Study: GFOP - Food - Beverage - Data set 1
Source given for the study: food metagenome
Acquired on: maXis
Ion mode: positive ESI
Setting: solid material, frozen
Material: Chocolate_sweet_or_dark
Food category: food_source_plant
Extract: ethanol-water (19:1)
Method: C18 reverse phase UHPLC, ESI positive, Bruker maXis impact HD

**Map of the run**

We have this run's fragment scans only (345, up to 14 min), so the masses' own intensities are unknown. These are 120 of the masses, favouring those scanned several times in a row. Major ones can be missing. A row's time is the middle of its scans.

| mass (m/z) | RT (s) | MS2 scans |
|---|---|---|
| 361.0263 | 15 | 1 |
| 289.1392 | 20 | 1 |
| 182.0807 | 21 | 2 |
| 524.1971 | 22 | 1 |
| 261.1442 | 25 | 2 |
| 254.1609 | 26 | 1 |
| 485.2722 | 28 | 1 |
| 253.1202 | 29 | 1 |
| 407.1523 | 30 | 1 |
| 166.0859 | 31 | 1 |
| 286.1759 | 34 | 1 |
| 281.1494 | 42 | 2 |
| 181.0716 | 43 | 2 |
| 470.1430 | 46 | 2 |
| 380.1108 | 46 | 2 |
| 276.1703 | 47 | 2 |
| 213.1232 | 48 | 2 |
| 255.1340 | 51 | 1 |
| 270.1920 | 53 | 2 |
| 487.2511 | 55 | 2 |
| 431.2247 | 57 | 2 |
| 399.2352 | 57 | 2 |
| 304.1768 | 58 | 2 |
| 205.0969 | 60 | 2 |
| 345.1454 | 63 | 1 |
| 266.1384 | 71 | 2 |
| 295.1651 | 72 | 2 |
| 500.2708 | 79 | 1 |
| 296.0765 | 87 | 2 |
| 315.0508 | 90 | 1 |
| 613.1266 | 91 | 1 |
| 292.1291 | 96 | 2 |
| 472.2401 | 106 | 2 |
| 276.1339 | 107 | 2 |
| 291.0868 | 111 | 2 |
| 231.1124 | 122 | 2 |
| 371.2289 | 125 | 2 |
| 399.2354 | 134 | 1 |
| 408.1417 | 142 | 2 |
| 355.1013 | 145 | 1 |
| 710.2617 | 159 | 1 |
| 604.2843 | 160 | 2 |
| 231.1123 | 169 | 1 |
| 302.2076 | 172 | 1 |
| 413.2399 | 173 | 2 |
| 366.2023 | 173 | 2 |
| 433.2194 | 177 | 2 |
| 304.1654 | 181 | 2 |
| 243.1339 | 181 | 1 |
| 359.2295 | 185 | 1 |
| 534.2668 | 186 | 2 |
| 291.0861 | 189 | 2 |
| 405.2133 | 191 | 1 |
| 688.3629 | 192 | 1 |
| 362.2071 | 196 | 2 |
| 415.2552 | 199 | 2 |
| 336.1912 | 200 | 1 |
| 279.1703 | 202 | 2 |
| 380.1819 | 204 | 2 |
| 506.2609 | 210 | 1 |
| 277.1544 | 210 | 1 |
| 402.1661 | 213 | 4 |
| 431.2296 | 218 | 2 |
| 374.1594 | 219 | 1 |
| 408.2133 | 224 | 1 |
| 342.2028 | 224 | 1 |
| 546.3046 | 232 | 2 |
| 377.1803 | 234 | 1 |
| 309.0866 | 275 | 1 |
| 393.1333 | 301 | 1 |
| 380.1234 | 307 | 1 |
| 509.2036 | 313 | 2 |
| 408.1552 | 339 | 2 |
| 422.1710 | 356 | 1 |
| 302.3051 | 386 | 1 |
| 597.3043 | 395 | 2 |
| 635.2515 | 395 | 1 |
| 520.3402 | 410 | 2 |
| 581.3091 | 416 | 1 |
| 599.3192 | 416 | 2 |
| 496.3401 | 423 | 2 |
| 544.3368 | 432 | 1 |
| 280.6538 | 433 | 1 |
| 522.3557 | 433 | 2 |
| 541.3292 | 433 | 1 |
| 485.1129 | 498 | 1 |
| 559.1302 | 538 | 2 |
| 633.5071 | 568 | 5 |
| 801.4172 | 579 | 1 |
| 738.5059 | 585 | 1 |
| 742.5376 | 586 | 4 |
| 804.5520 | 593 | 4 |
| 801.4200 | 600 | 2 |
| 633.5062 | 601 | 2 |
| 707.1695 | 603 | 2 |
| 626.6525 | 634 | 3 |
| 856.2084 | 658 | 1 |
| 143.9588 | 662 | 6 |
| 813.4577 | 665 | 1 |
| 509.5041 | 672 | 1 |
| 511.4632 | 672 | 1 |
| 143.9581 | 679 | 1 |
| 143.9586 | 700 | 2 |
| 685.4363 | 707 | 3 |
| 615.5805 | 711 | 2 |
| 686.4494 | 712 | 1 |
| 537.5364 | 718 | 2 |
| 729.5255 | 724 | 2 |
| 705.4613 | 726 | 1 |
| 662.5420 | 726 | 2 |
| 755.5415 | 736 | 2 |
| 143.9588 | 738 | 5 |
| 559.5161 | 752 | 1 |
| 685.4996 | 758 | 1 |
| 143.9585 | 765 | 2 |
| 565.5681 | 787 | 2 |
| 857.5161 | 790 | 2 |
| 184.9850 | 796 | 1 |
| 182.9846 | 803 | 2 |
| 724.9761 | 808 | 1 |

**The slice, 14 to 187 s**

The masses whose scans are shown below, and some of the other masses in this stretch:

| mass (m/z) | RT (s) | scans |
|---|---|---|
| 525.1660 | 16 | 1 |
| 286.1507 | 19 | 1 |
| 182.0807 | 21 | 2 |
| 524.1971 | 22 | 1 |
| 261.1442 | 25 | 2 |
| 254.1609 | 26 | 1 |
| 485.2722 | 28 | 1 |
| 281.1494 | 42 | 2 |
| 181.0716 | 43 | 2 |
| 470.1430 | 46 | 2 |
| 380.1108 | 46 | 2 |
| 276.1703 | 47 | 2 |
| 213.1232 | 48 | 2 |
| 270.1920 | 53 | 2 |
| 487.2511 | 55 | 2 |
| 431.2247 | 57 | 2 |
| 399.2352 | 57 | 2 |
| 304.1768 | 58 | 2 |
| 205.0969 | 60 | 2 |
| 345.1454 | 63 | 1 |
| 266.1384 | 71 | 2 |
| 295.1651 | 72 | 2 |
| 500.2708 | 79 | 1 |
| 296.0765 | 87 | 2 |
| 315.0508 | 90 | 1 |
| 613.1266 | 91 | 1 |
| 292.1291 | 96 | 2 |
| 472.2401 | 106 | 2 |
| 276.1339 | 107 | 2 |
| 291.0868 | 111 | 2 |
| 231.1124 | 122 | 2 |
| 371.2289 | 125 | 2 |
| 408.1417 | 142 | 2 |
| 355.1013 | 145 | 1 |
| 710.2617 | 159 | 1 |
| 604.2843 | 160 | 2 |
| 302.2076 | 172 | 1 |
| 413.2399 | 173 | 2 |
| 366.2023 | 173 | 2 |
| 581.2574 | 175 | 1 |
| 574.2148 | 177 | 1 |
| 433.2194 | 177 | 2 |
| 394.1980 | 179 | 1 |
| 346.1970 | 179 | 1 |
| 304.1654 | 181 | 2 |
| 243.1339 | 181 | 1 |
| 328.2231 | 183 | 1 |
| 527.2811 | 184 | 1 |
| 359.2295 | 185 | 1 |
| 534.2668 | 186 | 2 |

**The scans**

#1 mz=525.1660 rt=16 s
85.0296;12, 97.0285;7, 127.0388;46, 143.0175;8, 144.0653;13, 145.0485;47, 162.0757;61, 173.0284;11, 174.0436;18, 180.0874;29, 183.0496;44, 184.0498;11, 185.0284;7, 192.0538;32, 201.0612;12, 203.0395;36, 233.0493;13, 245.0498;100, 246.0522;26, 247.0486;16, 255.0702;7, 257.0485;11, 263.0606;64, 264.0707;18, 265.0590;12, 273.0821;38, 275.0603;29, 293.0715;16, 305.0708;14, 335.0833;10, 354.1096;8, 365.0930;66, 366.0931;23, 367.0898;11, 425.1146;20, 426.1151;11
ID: Mass differences fit C12H20O10 to 201.0612. Low-mass fragments fit 144.0653 C6H10NO3+, 97.0285 C5H5O2+. Formula: undetermined. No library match.

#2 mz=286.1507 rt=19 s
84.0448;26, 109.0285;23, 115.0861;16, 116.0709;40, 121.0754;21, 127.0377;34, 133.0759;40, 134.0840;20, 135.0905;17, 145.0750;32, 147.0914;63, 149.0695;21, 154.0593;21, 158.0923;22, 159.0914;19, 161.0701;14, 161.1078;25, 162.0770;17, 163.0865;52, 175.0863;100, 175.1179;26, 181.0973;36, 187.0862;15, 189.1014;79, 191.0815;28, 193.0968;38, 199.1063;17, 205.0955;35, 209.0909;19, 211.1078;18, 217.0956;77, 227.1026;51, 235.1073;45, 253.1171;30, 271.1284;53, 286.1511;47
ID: Tentative composition C11H20N5O4+. The call may need more than this one scan. Estimated probability 0.55.
Peaks: m/z 84.0448 C4H6NO+ | m/z 109.0285 C6H5O2+ | m/z 115.0861 C5H11N2O+ | m/z 116.0709 C5H10NO2+ | m/z 121.0754 C7H9N2+ | m/z 133.0759 C8H9N2+ | m/z 134.0840 C8H10N2+• | m/z 135.0905 C8H11N2+ | m/z 145.0750 C9H9N2+ | m/z 147.0914 C9H11N2+ | m/z 149.0695 C6H7N5+• | m/z 158.0923 C6H12N3O2+ | m/z 159.0914 C10H11N2+ | m/z 161.0701 C9H9N2O+ | m/z 161.1078 C10H13N2+ | m/z 163.0865 C9H11N2O+ | m/z 175.0863 C10H11N2O+ | m/z 175.1179 C6H15N4O2+ | m/z 181.0973 C9H13N2O2+ | m/z 189.1014 C9H11N5+• | m/z 191.0815 C10H11N2O2+ | m/z 193.0968 C10H13N2O2+ | m/z 199.1063 C9H15N2O3+ | m/z 209.0909 C10H13N2O3+ | m/z 211.1078 C10H15N2O3+ | m/z 217.0956 C10H11N5O+• | m/z 227.1026 C10H15N2O4+ | m/z 235.1073 C10H13N5O2+• | m/z 253.1171 C10H15N5O3+• | m/z 271.1284 C10H17N5O4+• | m/z 286.1511 C11H20N5O4+ precursor

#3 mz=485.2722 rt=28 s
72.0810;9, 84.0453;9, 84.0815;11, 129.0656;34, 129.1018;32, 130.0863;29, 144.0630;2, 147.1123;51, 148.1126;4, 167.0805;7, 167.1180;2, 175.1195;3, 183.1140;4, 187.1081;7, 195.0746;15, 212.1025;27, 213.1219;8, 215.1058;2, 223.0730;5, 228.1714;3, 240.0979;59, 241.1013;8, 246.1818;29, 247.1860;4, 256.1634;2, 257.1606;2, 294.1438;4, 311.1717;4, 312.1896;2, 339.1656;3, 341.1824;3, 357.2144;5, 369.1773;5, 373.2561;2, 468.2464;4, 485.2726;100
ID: C21H37N6O7+; most likely C21H36N6O7 as [M+H]+. No structure assigned. Estimated probability 0.85.
Possible structures for C21H36N6O7 [M+H]+ (probability): CC(C)C(NC(=O)C(CCC(N)=O)NC(=O)C1CCC(=O)N1)C(=O)NC(CCCCN)C(=O)O (in silico) 0.16 | not listed 0.84
Peaks: m/z 72.0810 C4H10N+ | m/z 84.0815 C5H10N+ | m/z 129.0656 C5H9N2O2+ | m/z 129.1018 C6H13N2O+ | m/z 130.0863 C6H12NO2+ | m/z 147.1123 C6H15N2O2+ | m/z 148.1126 C10H14N+ | m/z 167.0805 C8H11N2O2+ | m/z 167.1180 C9H15N2O+ | m/z 187.1081 C8H15N2O3+ | m/z 195.0746 C7H9N5O2+• | m/z 212.1025 C9H14N3O3+ | m/z 213.1219 C10H17N2O3+ | m/z 223.0730 C11H7N6+ | m/z 240.0979 C10H14N3O4+ | m/z 257.1606 C11H21N4O3+ | m/z 294.1438 C14H20N3O4+ | m/z 311.1717 C14H23N4O4+ | m/z 339.1656 C15H23N4O5+ | m/z 468.2464 C21H34N5O7+ | m/z 485.2726 C21H37N6O7+ precursor

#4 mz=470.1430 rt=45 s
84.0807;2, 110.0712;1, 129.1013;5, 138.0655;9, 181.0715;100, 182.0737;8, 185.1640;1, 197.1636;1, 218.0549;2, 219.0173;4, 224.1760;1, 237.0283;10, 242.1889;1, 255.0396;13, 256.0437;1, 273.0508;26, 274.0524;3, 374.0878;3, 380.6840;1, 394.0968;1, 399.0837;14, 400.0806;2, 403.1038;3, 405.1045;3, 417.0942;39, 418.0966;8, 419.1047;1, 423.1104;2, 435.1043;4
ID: Low-mass fragments fit 138.0655 C6H8N3O+. Candidate ion formulas, none certain: C18H25N5O8P+ 0.10. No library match.

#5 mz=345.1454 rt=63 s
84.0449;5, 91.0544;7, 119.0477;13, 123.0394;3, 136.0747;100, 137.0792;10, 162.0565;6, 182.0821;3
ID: [M+H]+ of C18H20N2O5; a weak lead is Tyr-Tyr, NC(Cc1ccc(O)cc1)C(=O)NC(Cc1ccc(O)cc1)C(=O)O or something close to it. Estimated probability 0.69.
Peaks: m/z 84.0449 C4H6NO+ | m/z 91.0544 C7H7+ | m/z 136.0747 C8H10NO+

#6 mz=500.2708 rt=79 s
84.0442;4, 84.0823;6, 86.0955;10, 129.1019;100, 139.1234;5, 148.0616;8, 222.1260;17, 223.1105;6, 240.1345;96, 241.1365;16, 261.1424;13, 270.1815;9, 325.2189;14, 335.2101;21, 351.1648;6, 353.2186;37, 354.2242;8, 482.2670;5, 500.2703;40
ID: C22H38N5O8+; most likely C22H37N5O8 as [M+H]+. No structure assigned. Estimated probability 0.85. Class: Polypeptides.
Peaks: m/z 84.0442 C4H6NO+ | m/z 86.0955 C5H12N+ | m/z 129.1019 C6H13N2O+ | m/z 139.1234 C8H15N2+ | m/z 148.0616 C6H6N5+ | m/z 222.1260 C16H16N+ | m/z 223.1105 C16H15O+ | m/z 240.1345 C11H18N3O3+ | m/z 270.1815 C13H24N3O3+ | m/z 351.1648 C16H23N4O5+ | m/z 353.2186 C17H29N4O4+ | m/z 500.2703 C22H38N5O8+ precursor

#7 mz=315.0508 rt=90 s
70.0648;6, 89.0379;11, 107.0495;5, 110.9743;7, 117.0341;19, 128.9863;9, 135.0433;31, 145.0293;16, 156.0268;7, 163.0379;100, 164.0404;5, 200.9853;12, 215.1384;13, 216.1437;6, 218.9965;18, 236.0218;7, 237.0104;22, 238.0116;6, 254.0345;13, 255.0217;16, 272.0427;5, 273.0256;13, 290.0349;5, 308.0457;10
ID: Low-mass fragments fit 107.0495 C7H7O+, 89.0379 C7H5+, 70.0648 C4H8N+. Formula: undetermined. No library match.

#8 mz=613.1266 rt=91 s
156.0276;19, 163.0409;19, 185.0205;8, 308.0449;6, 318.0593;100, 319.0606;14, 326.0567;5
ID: Tentatively N-Caffeoyl-aspartic acid, O=C(O)CC(NC(=O)C=Cc1ccc(O)c(O)c1)C(=O)O (C13H13NO7, [2M+Na]+). Another ion of the same compound would help confirm this. Estimated probability 0.60.
Peaks: m/z 185.0205 C9H6NaO3+

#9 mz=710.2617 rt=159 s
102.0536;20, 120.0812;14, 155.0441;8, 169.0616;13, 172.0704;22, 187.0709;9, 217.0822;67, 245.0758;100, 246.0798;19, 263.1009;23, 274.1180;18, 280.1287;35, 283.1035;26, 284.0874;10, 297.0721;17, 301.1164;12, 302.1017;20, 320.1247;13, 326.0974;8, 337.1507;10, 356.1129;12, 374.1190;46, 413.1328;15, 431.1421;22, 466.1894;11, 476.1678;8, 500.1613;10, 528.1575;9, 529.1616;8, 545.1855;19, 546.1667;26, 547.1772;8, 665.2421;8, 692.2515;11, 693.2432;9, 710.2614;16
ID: Tentative composition C29H40N7O14+. Estimated probability 0.54.
Peaks: m/z 120.0812 C8H10N+ | m/z 155.0441 C6H7N2O3+ | m/z 172.0704 C6H10N3O3+ | m/z 187.0709 C7H11N2O4+ | m/z 245.0758 C9H13N2O6+ | m/z 263.1009 C13H15N2O4+ | m/z 274.1180 C14H16N3O3+ | m/z 283.1035 C11H15N4O5+ | m/z 337.1507 C15H21N4O5+ | m/z 500.1613 C19H26N5O11+ | m/z 546.1667 C20H28N5O13+ | m/z 665.2421 C28H37N6O13+ | m/z 692.2515 C29H38N7O13+ | m/z 710.2614 C29H40N7O14+ precursor

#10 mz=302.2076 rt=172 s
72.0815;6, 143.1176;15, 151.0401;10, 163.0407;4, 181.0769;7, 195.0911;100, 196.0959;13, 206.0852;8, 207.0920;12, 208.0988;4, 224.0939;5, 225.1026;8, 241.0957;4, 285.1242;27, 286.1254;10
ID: C14H28N3O4+; most likely C14H27N3O4 as [M+H]+. No structure assigned. Some main peaks are unassigned, so the spectrum may be mixed.

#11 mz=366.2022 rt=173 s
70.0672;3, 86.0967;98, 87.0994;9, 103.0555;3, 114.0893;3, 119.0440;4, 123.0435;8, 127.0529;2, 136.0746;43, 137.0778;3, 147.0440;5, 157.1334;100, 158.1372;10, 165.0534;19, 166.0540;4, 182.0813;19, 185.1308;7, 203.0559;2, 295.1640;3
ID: C18H28N3O5+; most likely C18H27N3O5 as [M+H]+. No structure assigned. Estimated probability 0.97. Class: Polypeptides.
Possible structures for C18H27N3O5 [M+H]+ (probability): Ile-Ala-Tyr, CCC(C)C(N)C(=O)NC(C)C(=O)NC(Cc1ccc(O)cc1)C(=O)O 0.07 | Leu-Ala-Tyr, CC(C)CC(N)C(=O)NC(C)C(=O)NC(Cc1ccc(O)cc1)C(=O)O 0.06 | not listed 0.87
Peaks: m/z 86.0967 C5H12N+ | m/z 119.0440 C3H7N2O3+ | m/z 123.0435 C7H7O2+ | m/z 136.0746 C8H10NO+ | m/z 147.0440 C9H7O2+ | m/z 157.1334 C8H17N2O+ | m/z 165.0534 C9H9O3+ | m/z 182.0813 C9H12NO3+ | m/z 185.1308 C14H17+

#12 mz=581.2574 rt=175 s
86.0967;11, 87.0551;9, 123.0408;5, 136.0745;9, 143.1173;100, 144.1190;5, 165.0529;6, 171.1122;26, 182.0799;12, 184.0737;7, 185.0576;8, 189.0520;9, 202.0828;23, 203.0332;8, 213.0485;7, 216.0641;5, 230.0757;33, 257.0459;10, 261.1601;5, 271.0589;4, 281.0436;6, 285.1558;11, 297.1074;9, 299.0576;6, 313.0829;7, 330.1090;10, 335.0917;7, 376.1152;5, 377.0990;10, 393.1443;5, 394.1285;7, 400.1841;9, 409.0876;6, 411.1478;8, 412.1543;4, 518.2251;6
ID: Low-mass fragments fit 87.0551 C3H7N2O+, 86.0967 C5H12N+. Formula: undetermined. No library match.

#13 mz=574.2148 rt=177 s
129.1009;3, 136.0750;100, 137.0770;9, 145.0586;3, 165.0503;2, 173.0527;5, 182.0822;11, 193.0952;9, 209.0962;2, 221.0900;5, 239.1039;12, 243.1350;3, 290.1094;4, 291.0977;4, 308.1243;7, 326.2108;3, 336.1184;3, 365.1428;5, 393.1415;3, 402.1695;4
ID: Tentative composition C26H32N5O10+. Estimated probability 0.76.
Peaks: m/z 136.0750 C8H10NO+ | m/z 239.1039 C14H13N3O+• | m/z 290.1094 C9H16N5O6+ | m/z 291.0977 C14H15N2O5+ | m/z 308.1243 C14H18N3O5+

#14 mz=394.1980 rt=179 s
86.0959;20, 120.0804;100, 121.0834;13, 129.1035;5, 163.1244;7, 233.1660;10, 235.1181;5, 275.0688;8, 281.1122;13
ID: C19H28N3O6+; most likely C19H27N3O6 as [M+H]+. No structure assigned. Estimated probability 0.97.
Possible structures for C19H27N3O6 [M+H]+ (probability): Leu-Phe-Asp, CC(C)CC(N)C(=O)NC(Cc1ccccc1)C(=O)NC(CC(=O)O)C(=O)O 0.18 | Ile-Phe-Asp, CCC(C)C(N)C(=O)NC(Cc1ccccc1)C(=O)NC(CC(=O)O)C(=O)O 0.05 | not listed 0.77
Peaks: m/z 86.0959 C5H12N+ | m/z 120.0804 C8H10N+ | m/z 235.1181 C10H19O6+ | m/z 281.1122 C13H17N2O5+

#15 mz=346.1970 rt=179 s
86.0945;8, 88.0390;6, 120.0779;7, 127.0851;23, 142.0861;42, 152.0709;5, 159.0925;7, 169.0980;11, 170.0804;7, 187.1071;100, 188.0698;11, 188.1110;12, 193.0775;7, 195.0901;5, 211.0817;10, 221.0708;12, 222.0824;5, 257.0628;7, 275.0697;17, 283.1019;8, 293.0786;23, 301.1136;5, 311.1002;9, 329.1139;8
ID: C15H28N3O6+; most likely C15H27N3O6 as [M+H]+. No structure assigned. A better scan would help confirm this. Estimated probability 0.92.
Peaks: m/z 88.0390 C3H6NO2+ | m/z 142.0861 C7H12NO2+ | m/z 152.0709 C8H10NO2+ | m/z 170.0804 C8H12NO3+ | m/z 187.1071 C8H15N2O3+ | m/z 188.0698 C11H10NO2+

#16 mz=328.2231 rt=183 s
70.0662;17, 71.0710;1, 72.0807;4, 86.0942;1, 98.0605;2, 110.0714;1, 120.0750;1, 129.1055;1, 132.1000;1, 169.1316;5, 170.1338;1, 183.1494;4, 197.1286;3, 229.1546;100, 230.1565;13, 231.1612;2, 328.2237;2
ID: [M+H]+ of C16H29N3O4; a weak lead is Diprotin B, CC(C)CC(NC(=O)C1CCCN1C(=O)C(N)C(C)C)C(=O)O or something close to it. Estimated probability 0.52. Class: Carboxylic acids and derivatives.
Possible structures for C16H29N3O4 [M+H]+ (probability): Diprotin B, CC(C)CC(NC(=O)C1CCCN1C(=O)C(N)C(C)C)C(=O)O 0.30 | CCC(C)C(NC(=O)C1CCCN1C(=O)C(N)C(C)C)C(=O)O 0.11 | not listed 0.59
Peaks: m/z 72.0807 C4H10N+ | m/z 229.1546 C11H21N2O3+ | m/z 328.2237 C16H30N3O4+ precursor

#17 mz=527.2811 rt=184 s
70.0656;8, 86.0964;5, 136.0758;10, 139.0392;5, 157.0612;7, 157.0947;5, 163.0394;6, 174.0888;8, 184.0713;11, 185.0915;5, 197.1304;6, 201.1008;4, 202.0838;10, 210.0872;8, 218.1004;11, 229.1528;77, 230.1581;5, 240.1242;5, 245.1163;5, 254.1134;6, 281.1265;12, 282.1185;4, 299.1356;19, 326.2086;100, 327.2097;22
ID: Low-mass fragments fit 136.0758 C8H10NO+, 70.0656 C4H8N+. Formula: undetermined. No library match.

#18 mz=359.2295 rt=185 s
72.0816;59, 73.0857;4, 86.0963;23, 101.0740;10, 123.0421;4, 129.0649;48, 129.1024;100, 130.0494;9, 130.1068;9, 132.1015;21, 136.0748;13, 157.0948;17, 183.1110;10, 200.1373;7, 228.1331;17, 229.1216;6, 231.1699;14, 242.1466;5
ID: Tentative composition C16H31N4O5+. Estimated probability 0.76.
Possible structures for C16H30N4O5 [M+H]+ (probability): Gln-Val-Ile, CCC(C)C(NC(=O)C(NC(=O)C(N)CCC(N)=O)C(C)C)C(=O)O 0.05 | Gln-Val-Leu, CC(C)CC(NC(=O)C(NC(=O)C(N)CCC(N)=O)C(C)C)C(=O)O 0.05 | CCC(C)C(NC(=O)C(NC(=O)CNC(=O)C(C)N)C(C)C)C(=O)O (in silico) 0.03 | not listed 0.87
Peaks: m/z 72.0816 C4H10N+ | m/z 86.0963 C5H12N+ | m/z 129.0649 C5H9N2O2+ | m/z 129.1024 C6H13N2O+ | m/z 130.0494 C5H8NO3+ | m/z 132.1015 C6H14NO2+ | m/z 136.0748 C8H10NO+ | m/z 228.1331 C10H18N3O3+ | m/z 231.1699 C11H23N2O3+

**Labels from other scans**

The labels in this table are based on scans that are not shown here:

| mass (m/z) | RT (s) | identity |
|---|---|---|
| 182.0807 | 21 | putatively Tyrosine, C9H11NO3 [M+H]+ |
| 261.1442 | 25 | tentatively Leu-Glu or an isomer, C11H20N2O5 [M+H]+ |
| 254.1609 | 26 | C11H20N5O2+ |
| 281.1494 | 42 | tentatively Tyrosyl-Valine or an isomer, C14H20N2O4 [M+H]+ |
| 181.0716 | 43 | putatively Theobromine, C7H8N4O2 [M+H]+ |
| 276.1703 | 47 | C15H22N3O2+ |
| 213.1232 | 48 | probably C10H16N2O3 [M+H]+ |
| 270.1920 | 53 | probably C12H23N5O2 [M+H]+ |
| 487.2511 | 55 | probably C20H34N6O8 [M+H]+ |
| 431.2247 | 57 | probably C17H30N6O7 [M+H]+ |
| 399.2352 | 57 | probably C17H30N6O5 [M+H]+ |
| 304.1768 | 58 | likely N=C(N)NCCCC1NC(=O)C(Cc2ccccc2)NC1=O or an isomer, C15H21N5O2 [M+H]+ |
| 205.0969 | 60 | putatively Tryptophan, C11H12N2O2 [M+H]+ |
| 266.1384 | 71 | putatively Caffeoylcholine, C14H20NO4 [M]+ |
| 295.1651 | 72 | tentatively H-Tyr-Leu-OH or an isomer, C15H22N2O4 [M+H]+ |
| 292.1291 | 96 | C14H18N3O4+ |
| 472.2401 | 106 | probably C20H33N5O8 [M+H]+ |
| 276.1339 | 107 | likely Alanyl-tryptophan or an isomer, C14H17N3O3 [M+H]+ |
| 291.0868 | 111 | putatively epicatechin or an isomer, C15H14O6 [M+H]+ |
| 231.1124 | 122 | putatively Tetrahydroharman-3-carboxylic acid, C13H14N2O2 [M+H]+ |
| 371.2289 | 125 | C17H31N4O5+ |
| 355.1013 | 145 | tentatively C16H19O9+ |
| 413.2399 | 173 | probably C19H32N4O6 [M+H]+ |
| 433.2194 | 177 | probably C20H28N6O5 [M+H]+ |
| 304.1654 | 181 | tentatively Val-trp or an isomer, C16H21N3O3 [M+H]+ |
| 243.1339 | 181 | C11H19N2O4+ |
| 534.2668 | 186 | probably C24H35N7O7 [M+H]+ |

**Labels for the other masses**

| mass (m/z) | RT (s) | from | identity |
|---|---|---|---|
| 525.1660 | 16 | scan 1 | not assigned |
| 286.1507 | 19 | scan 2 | tentatively C11H20N5O4+ |
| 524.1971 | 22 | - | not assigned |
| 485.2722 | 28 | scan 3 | probably C21H36N6O7 [M+H]+ |
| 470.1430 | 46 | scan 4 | not assigned |
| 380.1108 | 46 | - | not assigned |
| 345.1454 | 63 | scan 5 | tentatively Tyr-Tyr or an isomer, C18H20N2O5 [M+H]+ |
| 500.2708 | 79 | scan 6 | probably C22H37N5O8 [M+H]+ |
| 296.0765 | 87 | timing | probably [M+H]+ of the molecule that gives 613.1266 (tentatively N-Caffeoyl-aspartic acid) |
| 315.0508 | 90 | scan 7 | not assigned |
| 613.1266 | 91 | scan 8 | tentatively N-Caffeoyl-aspartic acid, C13H13NO7 [2M+Na]+ |
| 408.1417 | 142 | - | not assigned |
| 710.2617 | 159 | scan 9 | tentatively C29H40N7O14+ |
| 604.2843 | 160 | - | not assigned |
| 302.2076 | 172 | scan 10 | probably C14H27N3O4 [M+H]+ (the spectrum may be mixed) |
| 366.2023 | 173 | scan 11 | probably C18H27N3O5 [M+H]+ |
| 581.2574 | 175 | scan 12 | not assigned |
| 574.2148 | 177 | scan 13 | tentatively C26H32N5O10+ |
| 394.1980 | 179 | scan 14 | probably C19H27N3O6 [M+H]+ |
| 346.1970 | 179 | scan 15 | probably C15H27N3O6 [M+H]+ |
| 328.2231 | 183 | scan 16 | tentatively Diprotin B or an isomer, C16H29N3O4 [M+H]+ |
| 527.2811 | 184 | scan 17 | not assigned |
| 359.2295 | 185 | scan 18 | tentatively C16H31N4O5+ |

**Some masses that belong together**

- At 91 s, 2 masses probably come from one molecule, tentatively N-Caffeoyl-aspartic acid (C13H13NO7): 613.1266 [2M+Na]+ and 296.0765 [M+H]+.